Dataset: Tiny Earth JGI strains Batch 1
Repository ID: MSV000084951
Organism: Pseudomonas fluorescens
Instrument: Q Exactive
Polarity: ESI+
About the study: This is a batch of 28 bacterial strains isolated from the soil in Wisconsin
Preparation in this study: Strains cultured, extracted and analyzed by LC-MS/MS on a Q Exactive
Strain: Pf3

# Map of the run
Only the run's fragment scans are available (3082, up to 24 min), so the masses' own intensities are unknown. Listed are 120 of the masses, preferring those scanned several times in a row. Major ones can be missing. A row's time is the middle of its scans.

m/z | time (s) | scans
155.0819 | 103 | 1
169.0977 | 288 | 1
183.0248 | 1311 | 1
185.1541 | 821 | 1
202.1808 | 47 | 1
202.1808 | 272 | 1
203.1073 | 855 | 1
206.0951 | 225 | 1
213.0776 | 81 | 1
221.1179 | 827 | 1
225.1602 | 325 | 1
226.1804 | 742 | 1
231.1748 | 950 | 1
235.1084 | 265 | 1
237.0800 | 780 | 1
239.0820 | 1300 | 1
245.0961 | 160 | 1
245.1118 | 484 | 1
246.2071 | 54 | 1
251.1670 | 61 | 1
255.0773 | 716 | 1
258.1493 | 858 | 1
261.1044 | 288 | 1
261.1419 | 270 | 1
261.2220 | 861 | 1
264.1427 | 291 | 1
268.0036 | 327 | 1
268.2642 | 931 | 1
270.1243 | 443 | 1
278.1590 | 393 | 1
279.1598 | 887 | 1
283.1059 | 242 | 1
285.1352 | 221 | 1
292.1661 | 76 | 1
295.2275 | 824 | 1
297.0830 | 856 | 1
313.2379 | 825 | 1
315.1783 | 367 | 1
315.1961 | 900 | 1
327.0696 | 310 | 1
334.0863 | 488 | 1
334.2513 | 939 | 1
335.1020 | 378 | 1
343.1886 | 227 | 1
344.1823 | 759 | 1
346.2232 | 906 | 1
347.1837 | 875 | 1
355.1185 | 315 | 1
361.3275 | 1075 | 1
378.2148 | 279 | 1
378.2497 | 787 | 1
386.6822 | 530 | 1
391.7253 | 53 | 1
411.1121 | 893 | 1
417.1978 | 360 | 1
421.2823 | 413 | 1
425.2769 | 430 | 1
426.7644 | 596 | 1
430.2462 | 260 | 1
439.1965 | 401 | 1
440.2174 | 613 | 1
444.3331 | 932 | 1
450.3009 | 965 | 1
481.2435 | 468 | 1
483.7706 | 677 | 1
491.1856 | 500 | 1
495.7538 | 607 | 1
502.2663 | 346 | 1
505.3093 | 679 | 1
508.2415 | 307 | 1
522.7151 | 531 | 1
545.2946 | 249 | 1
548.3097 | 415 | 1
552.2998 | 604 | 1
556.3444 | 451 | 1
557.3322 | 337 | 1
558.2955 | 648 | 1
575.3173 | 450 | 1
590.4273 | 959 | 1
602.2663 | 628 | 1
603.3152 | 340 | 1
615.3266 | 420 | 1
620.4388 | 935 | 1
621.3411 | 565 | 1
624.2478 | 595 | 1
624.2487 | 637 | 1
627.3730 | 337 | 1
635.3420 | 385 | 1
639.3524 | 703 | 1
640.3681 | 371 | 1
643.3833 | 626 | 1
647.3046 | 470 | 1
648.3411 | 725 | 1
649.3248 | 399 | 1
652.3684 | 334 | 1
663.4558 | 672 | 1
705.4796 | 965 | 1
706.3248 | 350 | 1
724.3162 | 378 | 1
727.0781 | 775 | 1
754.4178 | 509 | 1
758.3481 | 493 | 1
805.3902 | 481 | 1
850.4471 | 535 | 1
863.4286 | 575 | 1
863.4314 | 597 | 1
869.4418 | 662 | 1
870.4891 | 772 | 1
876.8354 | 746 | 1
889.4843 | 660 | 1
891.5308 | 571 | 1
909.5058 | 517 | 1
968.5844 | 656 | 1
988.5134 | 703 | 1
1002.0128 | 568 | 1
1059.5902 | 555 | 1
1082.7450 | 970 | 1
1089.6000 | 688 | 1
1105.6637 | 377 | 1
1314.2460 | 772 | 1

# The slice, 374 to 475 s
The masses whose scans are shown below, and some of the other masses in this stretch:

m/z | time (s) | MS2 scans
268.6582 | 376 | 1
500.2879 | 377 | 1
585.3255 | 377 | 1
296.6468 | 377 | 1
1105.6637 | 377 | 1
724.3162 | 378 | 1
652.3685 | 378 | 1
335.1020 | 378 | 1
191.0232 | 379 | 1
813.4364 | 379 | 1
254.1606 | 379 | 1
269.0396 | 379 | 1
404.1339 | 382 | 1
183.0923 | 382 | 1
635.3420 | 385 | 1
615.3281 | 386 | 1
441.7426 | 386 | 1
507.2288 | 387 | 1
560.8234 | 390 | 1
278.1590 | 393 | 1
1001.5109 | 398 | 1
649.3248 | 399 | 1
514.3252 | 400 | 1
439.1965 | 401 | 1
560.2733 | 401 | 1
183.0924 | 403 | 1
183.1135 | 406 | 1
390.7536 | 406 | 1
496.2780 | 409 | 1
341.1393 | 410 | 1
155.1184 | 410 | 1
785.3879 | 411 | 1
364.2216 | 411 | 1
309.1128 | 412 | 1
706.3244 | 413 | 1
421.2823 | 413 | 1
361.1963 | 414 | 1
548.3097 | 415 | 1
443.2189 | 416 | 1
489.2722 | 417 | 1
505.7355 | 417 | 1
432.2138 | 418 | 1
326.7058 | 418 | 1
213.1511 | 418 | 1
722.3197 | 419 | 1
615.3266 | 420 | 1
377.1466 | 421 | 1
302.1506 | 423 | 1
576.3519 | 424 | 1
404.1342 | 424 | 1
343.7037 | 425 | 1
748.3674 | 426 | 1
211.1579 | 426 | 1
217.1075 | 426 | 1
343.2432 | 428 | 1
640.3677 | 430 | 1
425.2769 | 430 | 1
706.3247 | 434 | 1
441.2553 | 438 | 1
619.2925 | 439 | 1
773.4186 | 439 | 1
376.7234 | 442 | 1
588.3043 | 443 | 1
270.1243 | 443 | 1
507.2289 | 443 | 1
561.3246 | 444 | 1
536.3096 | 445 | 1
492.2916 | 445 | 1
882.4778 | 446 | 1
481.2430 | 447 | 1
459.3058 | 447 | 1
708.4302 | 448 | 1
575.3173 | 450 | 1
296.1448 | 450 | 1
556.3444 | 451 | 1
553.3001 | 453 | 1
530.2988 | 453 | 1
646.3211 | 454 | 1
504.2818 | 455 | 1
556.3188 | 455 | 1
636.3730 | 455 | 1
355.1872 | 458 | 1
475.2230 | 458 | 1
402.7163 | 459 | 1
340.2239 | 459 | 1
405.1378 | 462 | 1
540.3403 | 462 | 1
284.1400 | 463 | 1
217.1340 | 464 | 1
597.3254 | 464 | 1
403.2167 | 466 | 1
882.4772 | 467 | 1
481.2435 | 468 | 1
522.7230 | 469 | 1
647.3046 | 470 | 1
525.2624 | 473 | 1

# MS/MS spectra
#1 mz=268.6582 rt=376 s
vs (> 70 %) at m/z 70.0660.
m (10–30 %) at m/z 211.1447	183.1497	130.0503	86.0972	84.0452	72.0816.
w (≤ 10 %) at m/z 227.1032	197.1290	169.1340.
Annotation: Unassigned.

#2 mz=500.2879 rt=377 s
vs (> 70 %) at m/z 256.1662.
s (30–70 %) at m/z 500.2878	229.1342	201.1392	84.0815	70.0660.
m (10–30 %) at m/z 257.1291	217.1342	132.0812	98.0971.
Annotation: Ion formula probably C26H38N5O5+. Confidence 0.63.
Peak formulas, by exact mass:
- 500.2878 precursor
- 257.1291 C15H17N2O2+
- 256.1662 C12H22N3O3+
- 229.1342 C14H17N2O+
- 217.1342 C13H17N2O+
- 201.1392 C13H17N2+
- 132.0812 C9H10N+
- 98.0971 C6H12N+
- 84.0815 C5H10N+
- 70.0660 C4H8N+

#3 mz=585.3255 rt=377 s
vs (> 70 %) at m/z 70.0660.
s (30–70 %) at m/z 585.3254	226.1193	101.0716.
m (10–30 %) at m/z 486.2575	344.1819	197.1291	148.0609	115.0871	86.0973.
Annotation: Tentatively CC(C)CC(NC(=O)C(CCC(N)=O)NC(=O)C1CCCN1C(=O)C(N)C(C)C)C(=O)NC(CCC(=O)O)C(=O)O or a related isomer (C26H44N6O9, [M+H]+). Confidence 0.52.
Possible structures for C26H44N6O9 [M+H]+ (probability):
- CC(C)CC(NC(=O)C(CCC(N)=O)NC(=O)C1CCCN1C(=O)C(N)C(C)C)C(=O)NC(CCC(=O)O)C(=O)O 0.13
- other 0.87
Peak formulas, by exact mass:
- 585.3254 precursor
- 486.2575 C21H36N5O8+ (loss of C5H9NO)
- 226.1193 C10H16N3O3+
- 197.1291 C10H17N2O2+
- 148.0609 C5H10NO4+
- 115.0871 C5H11N2O+
- 101.0716 C4H9N2O+
- 86.0973 C5H12N+
- 70.0660 C4H8N+

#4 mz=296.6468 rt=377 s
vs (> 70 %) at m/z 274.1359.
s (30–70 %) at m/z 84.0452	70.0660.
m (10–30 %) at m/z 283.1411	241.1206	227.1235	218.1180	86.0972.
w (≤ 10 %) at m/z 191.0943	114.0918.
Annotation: Low-mass fragments fit 86.0972 C5H12N+, 84.0452 C4H6NO+.

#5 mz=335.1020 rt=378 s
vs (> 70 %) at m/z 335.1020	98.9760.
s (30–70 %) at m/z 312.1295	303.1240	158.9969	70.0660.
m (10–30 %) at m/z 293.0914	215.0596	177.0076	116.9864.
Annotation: Probably not a sample metabolite as such: calcium adduct ion, CaC12H23O8+. Confidence 0.57.

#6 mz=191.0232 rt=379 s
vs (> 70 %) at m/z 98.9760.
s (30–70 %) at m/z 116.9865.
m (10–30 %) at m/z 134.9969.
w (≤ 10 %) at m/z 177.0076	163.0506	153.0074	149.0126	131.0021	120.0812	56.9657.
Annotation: Probably not a sample metabolite as such: calcium adduct ion, CaC5H11O5+. Confidence 0.88.

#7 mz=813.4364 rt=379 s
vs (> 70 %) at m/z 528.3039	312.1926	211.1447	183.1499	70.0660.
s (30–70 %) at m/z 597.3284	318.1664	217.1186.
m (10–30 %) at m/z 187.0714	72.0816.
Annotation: C36H61N8O13+; most likely C36H60N8O13 as [M+H]+. No structure assigned. Confidence 0.84. Class: Polypeptides. A better scan would help confirm this.
Peak formulas, by exact mass:
- 318.1664 C13H24N3O6+
- 312.1926 C15H26N3O4+
- 217.1186 C9H17N2O4+
- 211.1447 C11H19N2O2+
- 187.0714 C7H11N2O4+
- 183.1499 C10H19N2O+
- 72.0816 C4H10N+
- 70.0660 C4H8N+

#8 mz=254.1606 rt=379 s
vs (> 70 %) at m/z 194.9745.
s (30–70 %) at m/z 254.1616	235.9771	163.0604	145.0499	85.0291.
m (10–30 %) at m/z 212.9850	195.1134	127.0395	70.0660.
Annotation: Composition C10H24NO6+; not identified further. A better scan would help confirm this. Some main peaks are unassigned, so the spectrum may be mixed.

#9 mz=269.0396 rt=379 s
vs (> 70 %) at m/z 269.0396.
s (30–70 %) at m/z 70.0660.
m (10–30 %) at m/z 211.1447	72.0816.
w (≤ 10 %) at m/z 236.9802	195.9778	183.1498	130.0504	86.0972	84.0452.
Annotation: Low-mass fragments fit 130.0504 C5H8NO3+, 84.0452 C4H6NO+.

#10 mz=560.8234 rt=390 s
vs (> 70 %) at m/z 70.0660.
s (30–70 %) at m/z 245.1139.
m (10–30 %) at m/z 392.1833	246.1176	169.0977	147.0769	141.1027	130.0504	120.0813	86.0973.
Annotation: Low-mass fragments fit 169.0977 C8H13N2O2+, 147.0769 C5H11N2O3+, 141.1027 C7H13N2O+, 130.0504 C5H8NO3+, 120.0813 C8H10N+, 86.0973 C5H12N+.

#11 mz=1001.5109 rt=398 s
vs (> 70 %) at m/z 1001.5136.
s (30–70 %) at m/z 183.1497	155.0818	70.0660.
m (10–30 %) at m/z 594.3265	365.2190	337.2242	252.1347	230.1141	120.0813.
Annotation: Tentatively CCC(C)C(NC(=O)C1CCCN1C(=O)CNC(=O)C1CCCN1C(=O)C(Cc1ccccc1)NC(=O)C1CCCN1C(=O)C(N)Cc1ccc(O)cc1)C(=O)N1CCCC1C(=O)NC(CC(N)=O)C(=O)O or a related isomer (C50H68N10O12, [M+H]+). Confidence 0.52.
Peak formulas, by exact mass:
- 1001.5136 precursor
- 252.1347 C12H18N3O3+
- 230.1141 C9H16N3O4+
- 183.1497 C10H19N2O+
- 155.0818 C7H11N2O2+
- 120.0813 C8H10N+
- 70.0660 C4H8N+

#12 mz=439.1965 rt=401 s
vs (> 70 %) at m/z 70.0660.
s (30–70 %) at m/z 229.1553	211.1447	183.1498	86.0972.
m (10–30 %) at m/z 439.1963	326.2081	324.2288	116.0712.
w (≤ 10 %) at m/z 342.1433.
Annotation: C21H28N4NaO5+; most likely C21H28N4O5 as [M+Na]+. No structure assigned. This ion alone may not settle the call. Confidence 0.89.
Peak formulas, by exact mass:
- 439.1963 precursor
- 342.1433 C16H21N3NaO4+ (loss of C5H7NO)
- 229.1553 C11H21N2O3+
- 211.1447 C11H19N2O2+
- 183.1498 C10H19N2O+
- 116.0712 C5H10NO2+
- 86.0972 C5H12N+
- 70.0660 C4H8N+

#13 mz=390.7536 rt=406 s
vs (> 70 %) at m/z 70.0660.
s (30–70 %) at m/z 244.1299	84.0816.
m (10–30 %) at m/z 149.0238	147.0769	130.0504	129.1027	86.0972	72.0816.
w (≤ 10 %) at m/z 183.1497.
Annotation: Low-mass fragments fit 147.0769 C5H11N2O3+, 130.0504 C5H8NO3+, 129.1027 C6H13N2O+, 86.0972 C5H12N+, 84.0816 C5H10N+.

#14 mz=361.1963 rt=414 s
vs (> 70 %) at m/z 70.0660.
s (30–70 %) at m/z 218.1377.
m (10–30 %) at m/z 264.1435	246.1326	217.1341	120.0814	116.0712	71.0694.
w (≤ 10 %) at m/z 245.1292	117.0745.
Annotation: Tentatively Pro-Phe-Pro, O=C(NC(Cc1ccccc1)C(=O)N1CCCC1C(=O)O)C1CCCN1 or a related isomer (C19H25N3O4, [M+H]+). What was isolated is the M+1 isotope of that ion. Confidence 0.69.

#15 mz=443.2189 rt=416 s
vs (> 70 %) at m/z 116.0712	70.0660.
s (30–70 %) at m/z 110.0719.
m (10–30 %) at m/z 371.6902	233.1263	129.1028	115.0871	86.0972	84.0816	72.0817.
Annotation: Low-mass fragments fit 129.1028 C6H13N2O+, 116.0712 C5H10NO2+, 115.0871 C5H11N2O+, 110.0719 C5H8N3+, 86.0972 C5H12N+.

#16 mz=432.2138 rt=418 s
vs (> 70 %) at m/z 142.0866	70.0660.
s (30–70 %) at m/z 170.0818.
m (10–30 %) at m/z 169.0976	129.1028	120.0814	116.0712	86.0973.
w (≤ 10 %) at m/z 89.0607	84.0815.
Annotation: Ion formula probably C22H30N3O6+. Confidence 0.81.
Peak formulas, by exact mass:
- 170.0818 C8H12NO3+
- 169.0976 C8H13N2O2+
- 142.0866 C7H12NO2+
- 129.1028 C6H13N2O+
- 120.0814 C8H10N+
- 116.0712 C5H10NO2+
- 86.0973 C5H12N+
- 84.0815 C5H10N+
- 70.0660 C4H8N+

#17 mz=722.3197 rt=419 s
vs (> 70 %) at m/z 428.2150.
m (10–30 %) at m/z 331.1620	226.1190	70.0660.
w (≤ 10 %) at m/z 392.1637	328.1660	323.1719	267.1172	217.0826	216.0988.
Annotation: Ion formula probably C32H48N7O10S+. Confidence 0.67.
Possible structures for C32H47N7O10S [M+H]+ (probability):
- CS(=O)CCC(N)C(=O)NC(Cc1ccccc1)C(=O)N1CCCC1C(=O)N1CCCC1C(=O)NC(CCC(N)=O)C(=O)NC(CO)C(=O)O (in silico) 0.10
- other 0.90
Peak formulas, by exact mass:
- 428.2150 C18H30N5O7+
- 392.1637 C23H18N7+
- 226.1190 C10H16N3O3+
- 217.0826 C8H13N2O5+
- 216.0988 C8H14N3O4+
- 70.0660 C4H8N+

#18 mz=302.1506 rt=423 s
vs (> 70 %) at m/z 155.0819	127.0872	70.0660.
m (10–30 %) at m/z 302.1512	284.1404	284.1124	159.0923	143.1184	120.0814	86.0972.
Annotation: Tentatively cyclo(tyrosyl-prolyl), O=C1NC(Cc2ccc(O)cc2)C(=O)N2CCCC12 or a related isomer (C14H16N2O3, [M+CH3CN+H]+). This ion alone may not settle the call. Confidence 0.51.
Peak formulas, by exact mass:
- 302.1512 precursor
- 284.1404 C16H18N3O2+ (loss of H2O)
- 159.0923 C10H11N2+
- 155.0819 C7H11N2O2+
- 143.1184 C7H15N2O+
- 127.0872 C6H11N2O+
- 120.0814 C8H10N+
- 86.0972 C5H12N+
- 70.0660 C4H8N+

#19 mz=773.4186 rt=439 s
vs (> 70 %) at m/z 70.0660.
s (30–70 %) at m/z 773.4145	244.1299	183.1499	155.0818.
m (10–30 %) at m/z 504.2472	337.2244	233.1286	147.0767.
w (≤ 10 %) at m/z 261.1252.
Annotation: C35H58N8NaO10+; most likely C35H58N8O10 as [M+Na]+. No structure assigned. This ion alone may not settle the call. Confidence 0.84.
Peak formulas, by exact mass:
- 773.4145 precursor
- 504.2472 C24H34N5O7+
- 233.1286 C13H17N2O2+
- 183.1499 C10H19N2O+
- 155.0818 C7H11N2O2+
- 147.0767 C5H11N2O3+
- 70.0660 C4H8N+

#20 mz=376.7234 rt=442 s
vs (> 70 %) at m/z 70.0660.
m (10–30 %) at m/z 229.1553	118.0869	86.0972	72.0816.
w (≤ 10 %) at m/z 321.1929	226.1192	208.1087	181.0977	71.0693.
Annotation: Low-mass fragments fit 118.0869 C5H12NO2+, 86.0972 C5H12N+.

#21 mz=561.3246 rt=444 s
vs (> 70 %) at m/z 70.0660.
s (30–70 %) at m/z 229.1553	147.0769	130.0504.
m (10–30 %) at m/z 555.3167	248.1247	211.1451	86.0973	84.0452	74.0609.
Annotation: Low-mass fragments fit 147.0769 C5H11N2O3+, 130.0504 C5H8NO3+, 86.0973 C5H12N+, 84.0452 C4H6NO+.

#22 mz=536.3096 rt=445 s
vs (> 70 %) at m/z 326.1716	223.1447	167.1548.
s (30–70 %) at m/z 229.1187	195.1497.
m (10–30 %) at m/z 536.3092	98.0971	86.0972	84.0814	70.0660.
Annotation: Ion formula probably C26H42N5O7+. Confidence 0.50.
Peak formulas, by exact mass:
- 536.3092 precursor
- 326.1716 C15H24N3O5+
- 229.1187 C10H17N2O4+
- 223.1447 C12H19N2O2+
- 195.1497 C11H19N2O+
- 167.1548 C10H19N2+
- 98.0971 C6H12N+
- 86.0972 C5H12N+
- 84.0814 C5H10N+
- 70.0660 C4H8N+

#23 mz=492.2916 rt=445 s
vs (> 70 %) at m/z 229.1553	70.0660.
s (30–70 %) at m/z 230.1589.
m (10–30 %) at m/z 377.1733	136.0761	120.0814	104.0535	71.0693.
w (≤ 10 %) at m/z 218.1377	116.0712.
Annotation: C25H39N4O6+; most likely C25H38N4O6 as [M+H]+. No structure assigned. What was isolated is the M+1 isotope of that ion. Confidence 0.83.

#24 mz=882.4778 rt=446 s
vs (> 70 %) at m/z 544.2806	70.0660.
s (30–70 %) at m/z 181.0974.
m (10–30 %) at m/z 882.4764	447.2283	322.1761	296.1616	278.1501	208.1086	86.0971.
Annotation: Low-mass fragments fit 86.0971 C5H12N+.

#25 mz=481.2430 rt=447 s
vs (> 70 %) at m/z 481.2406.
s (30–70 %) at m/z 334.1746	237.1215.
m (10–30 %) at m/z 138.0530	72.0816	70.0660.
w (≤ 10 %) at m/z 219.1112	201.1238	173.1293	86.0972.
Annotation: Low-mass fragments fit 173.1293 C8H17N2O2+, 86.0972 C5H12N+.

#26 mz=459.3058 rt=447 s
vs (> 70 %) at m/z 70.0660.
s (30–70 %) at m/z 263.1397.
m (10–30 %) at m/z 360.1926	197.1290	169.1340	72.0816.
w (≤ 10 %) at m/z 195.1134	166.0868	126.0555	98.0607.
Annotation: Low-mass fragments fit 169.1340 C9H17N2O+, 126.0555 C6H8NO2+, 98.0607 C5H8NO+.

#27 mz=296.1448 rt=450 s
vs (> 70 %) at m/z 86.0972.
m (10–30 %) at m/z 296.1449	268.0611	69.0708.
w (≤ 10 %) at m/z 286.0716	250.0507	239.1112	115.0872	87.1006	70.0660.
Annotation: Candidate ion formulas, none certain: C22H18N+, score 0.10. Low-mass fragments fit 115.0872 C5H11N2O+, 86.0972 C5H12N+.

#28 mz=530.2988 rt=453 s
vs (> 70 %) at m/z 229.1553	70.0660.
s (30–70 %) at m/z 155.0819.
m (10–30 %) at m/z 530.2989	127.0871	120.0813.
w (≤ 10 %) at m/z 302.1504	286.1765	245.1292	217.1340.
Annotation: Tentatively CCC(C)C(NC(=O)C1CCCN1C(=O)CNC(=O)C1CCCN1C(=O)C(N)Cc1ccccc1)C(=O)O or a related isomer (C27H39N5O6, [M+H]+). Confidence 0.53. Class: Polypeptides.
Possible structures for C27H39N5O6 [M+H]+ (probability):
- CCC(C)C(NC(=O)C1CCCN1C(=O)CNC(=O)C1CCCN1C(=O)C(N)Cc1ccccc1)C(=O)O 0.27
- CC(C)CC(NC(=O)C1CCCN1C(=O)CNC(=O)C1CCCN1C(=O)C(N)Cc1ccccc1)C(=O)O (in silico) 0.04
- other 0.69
Peak formulas, by exact mass:
- 530.2989 precursor
- 302.1504 C16H20N3O3+
- 286.1765 C13H24N3O4+
- 245.1292 C14H17N2O2+
- 229.1553 C11H21N2O3+
- 217.1340 C13H17N2O+
- 155.0819 C7H11N2O2+
- 127.0871 C6H11N2O+
- 120.0813 C8H10N+
- 70.0660 C4H8N+

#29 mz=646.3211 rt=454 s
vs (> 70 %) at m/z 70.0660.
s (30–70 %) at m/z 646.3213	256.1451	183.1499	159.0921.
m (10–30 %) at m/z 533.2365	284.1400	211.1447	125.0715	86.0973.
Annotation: Ion formula probably C30H44N7O9+. Confidence 0.51.
Peak formulas, by exact mass:
- 646.3213 precursor
- 533.2365 C24H33N6O8+
- 284.1400 C16H18N3O2+
- 256.1451 C15H18N3O+
- 211.1447 C11H19N2O2+
- 183.1499 C10H19N2O+
- 159.0921 C10H11N2+
- 125.0715 C6H9N2O+
- 86.0973 C5H12N+
- 70.0660 C4H8N+

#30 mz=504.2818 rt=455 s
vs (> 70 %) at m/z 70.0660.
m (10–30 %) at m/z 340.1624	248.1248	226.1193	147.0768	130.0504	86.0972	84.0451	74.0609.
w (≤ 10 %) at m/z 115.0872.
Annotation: Low-mass fragments fit 147.0768 C5H11N2O3+, 130.0504 C5H8NO3+, 115.0872 C5H11N2O+, 86.0972 C5H12N+, 84.0451 C4H6NO+.

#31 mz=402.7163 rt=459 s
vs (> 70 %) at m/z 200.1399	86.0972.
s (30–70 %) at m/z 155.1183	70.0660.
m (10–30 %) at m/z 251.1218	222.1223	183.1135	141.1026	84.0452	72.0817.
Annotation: Low-mass fragments fit 155.1183 C8H15N2O+, 141.1026 C7H13N2O+, 86.0972 C5H12N+, 84.0452 C4H6NO+.

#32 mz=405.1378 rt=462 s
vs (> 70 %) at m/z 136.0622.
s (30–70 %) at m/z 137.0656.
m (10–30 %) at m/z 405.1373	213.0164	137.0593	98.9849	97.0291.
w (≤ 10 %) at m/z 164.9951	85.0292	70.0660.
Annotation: C14H23N5O7P+; most likely C14H22N5O7P as [M+H]+. No structure assigned. What was isolated is the M+1 isotope of that ion. Confidence 0.85.

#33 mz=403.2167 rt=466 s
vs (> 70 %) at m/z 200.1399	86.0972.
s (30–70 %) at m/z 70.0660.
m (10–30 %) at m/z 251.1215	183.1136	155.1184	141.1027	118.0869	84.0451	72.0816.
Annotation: Low-mass fragments fit 155.1184 C8H15N2O+, 141.1027 C7H13N2O+, 118.0869 C5H12NO2+, 86.0972 C5H12N+, 84.0451 C4H6NO+.

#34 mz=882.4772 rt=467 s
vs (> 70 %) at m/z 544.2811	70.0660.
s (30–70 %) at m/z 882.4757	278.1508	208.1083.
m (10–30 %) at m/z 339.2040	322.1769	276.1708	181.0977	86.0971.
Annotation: Low-mass fragments fit 86.0971 C5H12N+.

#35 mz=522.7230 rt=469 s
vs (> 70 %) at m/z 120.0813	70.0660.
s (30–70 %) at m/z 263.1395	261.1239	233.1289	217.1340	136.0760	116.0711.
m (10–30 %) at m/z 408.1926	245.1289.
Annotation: Low-mass fragments fit 136.0760 C8H10NO+, 120.0813 C8H10N+, 116.0711 C5H10NO2+.

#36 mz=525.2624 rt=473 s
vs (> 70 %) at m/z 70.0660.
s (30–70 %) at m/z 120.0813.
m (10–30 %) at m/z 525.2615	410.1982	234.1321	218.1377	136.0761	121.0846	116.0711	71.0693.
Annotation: Low-mass fragments fit 136.0761 C8H10NO+, 120.0813 C8H10N+, 116.0711 C5H10NO2+.

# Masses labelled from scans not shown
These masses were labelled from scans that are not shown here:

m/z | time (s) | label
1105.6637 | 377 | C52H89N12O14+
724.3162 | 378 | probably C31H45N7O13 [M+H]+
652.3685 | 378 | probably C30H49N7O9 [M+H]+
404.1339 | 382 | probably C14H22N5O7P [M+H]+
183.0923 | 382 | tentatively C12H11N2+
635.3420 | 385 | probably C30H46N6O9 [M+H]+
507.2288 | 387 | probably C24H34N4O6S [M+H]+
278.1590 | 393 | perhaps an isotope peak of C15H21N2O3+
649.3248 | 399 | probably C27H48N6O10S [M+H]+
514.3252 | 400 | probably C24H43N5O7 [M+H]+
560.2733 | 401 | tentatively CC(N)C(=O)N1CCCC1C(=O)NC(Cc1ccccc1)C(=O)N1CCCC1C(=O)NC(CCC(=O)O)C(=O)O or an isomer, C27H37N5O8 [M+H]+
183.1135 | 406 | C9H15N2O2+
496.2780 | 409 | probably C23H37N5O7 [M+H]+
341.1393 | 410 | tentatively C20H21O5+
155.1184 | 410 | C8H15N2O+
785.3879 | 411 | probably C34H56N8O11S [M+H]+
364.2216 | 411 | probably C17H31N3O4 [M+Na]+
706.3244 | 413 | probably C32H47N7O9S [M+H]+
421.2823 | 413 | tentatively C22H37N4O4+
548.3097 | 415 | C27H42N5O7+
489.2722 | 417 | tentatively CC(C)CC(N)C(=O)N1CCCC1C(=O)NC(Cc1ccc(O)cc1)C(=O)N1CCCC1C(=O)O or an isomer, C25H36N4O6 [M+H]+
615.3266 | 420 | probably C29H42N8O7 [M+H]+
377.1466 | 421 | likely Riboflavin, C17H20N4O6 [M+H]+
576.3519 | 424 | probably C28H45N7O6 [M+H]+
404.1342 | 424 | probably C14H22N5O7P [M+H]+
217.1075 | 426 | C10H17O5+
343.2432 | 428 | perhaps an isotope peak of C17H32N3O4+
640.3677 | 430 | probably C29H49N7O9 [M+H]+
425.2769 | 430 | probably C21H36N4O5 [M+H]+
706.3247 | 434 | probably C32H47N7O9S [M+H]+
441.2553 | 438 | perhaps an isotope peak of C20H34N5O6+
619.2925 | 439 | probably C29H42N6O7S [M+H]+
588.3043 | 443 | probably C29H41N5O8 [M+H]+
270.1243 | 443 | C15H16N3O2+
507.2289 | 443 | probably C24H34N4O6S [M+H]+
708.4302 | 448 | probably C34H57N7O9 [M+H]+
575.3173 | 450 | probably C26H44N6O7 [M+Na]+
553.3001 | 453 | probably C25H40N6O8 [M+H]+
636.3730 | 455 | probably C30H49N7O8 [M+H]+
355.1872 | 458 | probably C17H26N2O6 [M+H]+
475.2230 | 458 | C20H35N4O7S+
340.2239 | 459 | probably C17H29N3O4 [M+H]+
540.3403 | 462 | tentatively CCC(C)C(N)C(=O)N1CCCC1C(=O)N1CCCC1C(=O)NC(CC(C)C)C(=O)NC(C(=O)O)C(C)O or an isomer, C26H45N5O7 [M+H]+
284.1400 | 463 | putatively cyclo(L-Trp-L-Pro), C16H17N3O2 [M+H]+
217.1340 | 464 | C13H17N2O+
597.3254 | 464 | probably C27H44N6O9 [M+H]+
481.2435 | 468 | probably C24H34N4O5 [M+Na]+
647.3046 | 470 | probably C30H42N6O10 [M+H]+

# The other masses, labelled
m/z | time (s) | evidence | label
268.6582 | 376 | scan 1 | unassigned
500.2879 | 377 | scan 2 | tentatively C26H38N5O5+
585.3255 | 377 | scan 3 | tentatively CC(C)CC(NC(=O)C(CCC(N)=O)NC(=O)C1CCCN1C(=O)C(N)C(C)C)C(=O)NC(CCC(=O)O)C(=O)O or an isomer, C26H44N6O9 [M+H]+
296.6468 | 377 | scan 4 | unassigned
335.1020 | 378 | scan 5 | probably a calcium adduct ion
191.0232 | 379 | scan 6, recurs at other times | probably a calcium adduct ion (perhaps background, or a peak's tail)
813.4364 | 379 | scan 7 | probably C36H60N8O13 [M+H]+
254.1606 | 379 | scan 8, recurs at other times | probably C10H24NO6+ (the spectrum may be mixed) (perhaps background, or a peak's tail)
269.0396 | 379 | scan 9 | unassigned
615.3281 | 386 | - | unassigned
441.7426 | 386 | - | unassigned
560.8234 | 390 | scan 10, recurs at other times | unassigned (perhaps background, or a peak's tail)
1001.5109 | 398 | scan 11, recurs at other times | tentatively CCC(C)C(NC(=O)C1CCCN1C(=O)CNC(=O)C1CCCN1C(=O)C(Cc1ccccc1)NC(=O)C1CCCN1C(=O)C(N)Cc1ccc(O)cc1)C(=O)N1CCCC1C(=O)NC(CC(N)=O)C(=O)O or an isomer, C50H68N10O12 [M+H]+ (perhaps background, or a peak's tail)
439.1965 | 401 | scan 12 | probably C21H28N4O5 [M+Na]+
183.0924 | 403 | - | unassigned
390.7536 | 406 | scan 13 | unassigned
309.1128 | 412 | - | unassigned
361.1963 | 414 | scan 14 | perhaps an isotope peak of C19H26N3O4+
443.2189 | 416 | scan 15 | unassigned
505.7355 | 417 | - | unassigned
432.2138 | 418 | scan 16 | tentatively C22H30N3O6+
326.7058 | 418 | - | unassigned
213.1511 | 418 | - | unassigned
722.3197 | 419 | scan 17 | tentatively C32H48N7O10S+
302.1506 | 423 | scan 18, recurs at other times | tentatively cyclo(tyrosyl-prolyl) or an isomer, C14H16N2O3 [M+CH3CN+H]+ (perhaps background, or a peak's tail)
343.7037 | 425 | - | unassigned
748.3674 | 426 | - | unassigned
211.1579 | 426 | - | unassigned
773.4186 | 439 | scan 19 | probably C35H58N8O10 [M+Na]+
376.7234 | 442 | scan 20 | unassigned
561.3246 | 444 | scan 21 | unassigned
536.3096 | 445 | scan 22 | tentatively C26H42N5O7+
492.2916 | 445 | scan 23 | perhaps an isotope peak of C25H39N4O6+
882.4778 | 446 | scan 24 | unassigned
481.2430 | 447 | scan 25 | unassigned
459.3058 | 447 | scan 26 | unassigned
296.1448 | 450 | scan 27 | unassigned
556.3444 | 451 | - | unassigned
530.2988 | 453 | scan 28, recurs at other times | tentatively CCC(C)C(NC(=O)C1CCCN1C(=O)CNC(=O)C1CCCN1C(=O)C(N)Cc1ccccc1)C(=O)O or an isomer, C27H39N5O6 [M+H]+ (perhaps background, or a peak's tail)
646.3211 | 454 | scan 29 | tentatively C30H44N7O9+
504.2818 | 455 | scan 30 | unassigned
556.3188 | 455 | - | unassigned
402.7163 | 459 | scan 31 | unassigned
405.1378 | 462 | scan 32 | perhaps an isotope peak of C14H23N5O7P+
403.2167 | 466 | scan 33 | unassigned
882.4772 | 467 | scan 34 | unassigned
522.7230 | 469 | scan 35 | unassigned
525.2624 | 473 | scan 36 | unassigned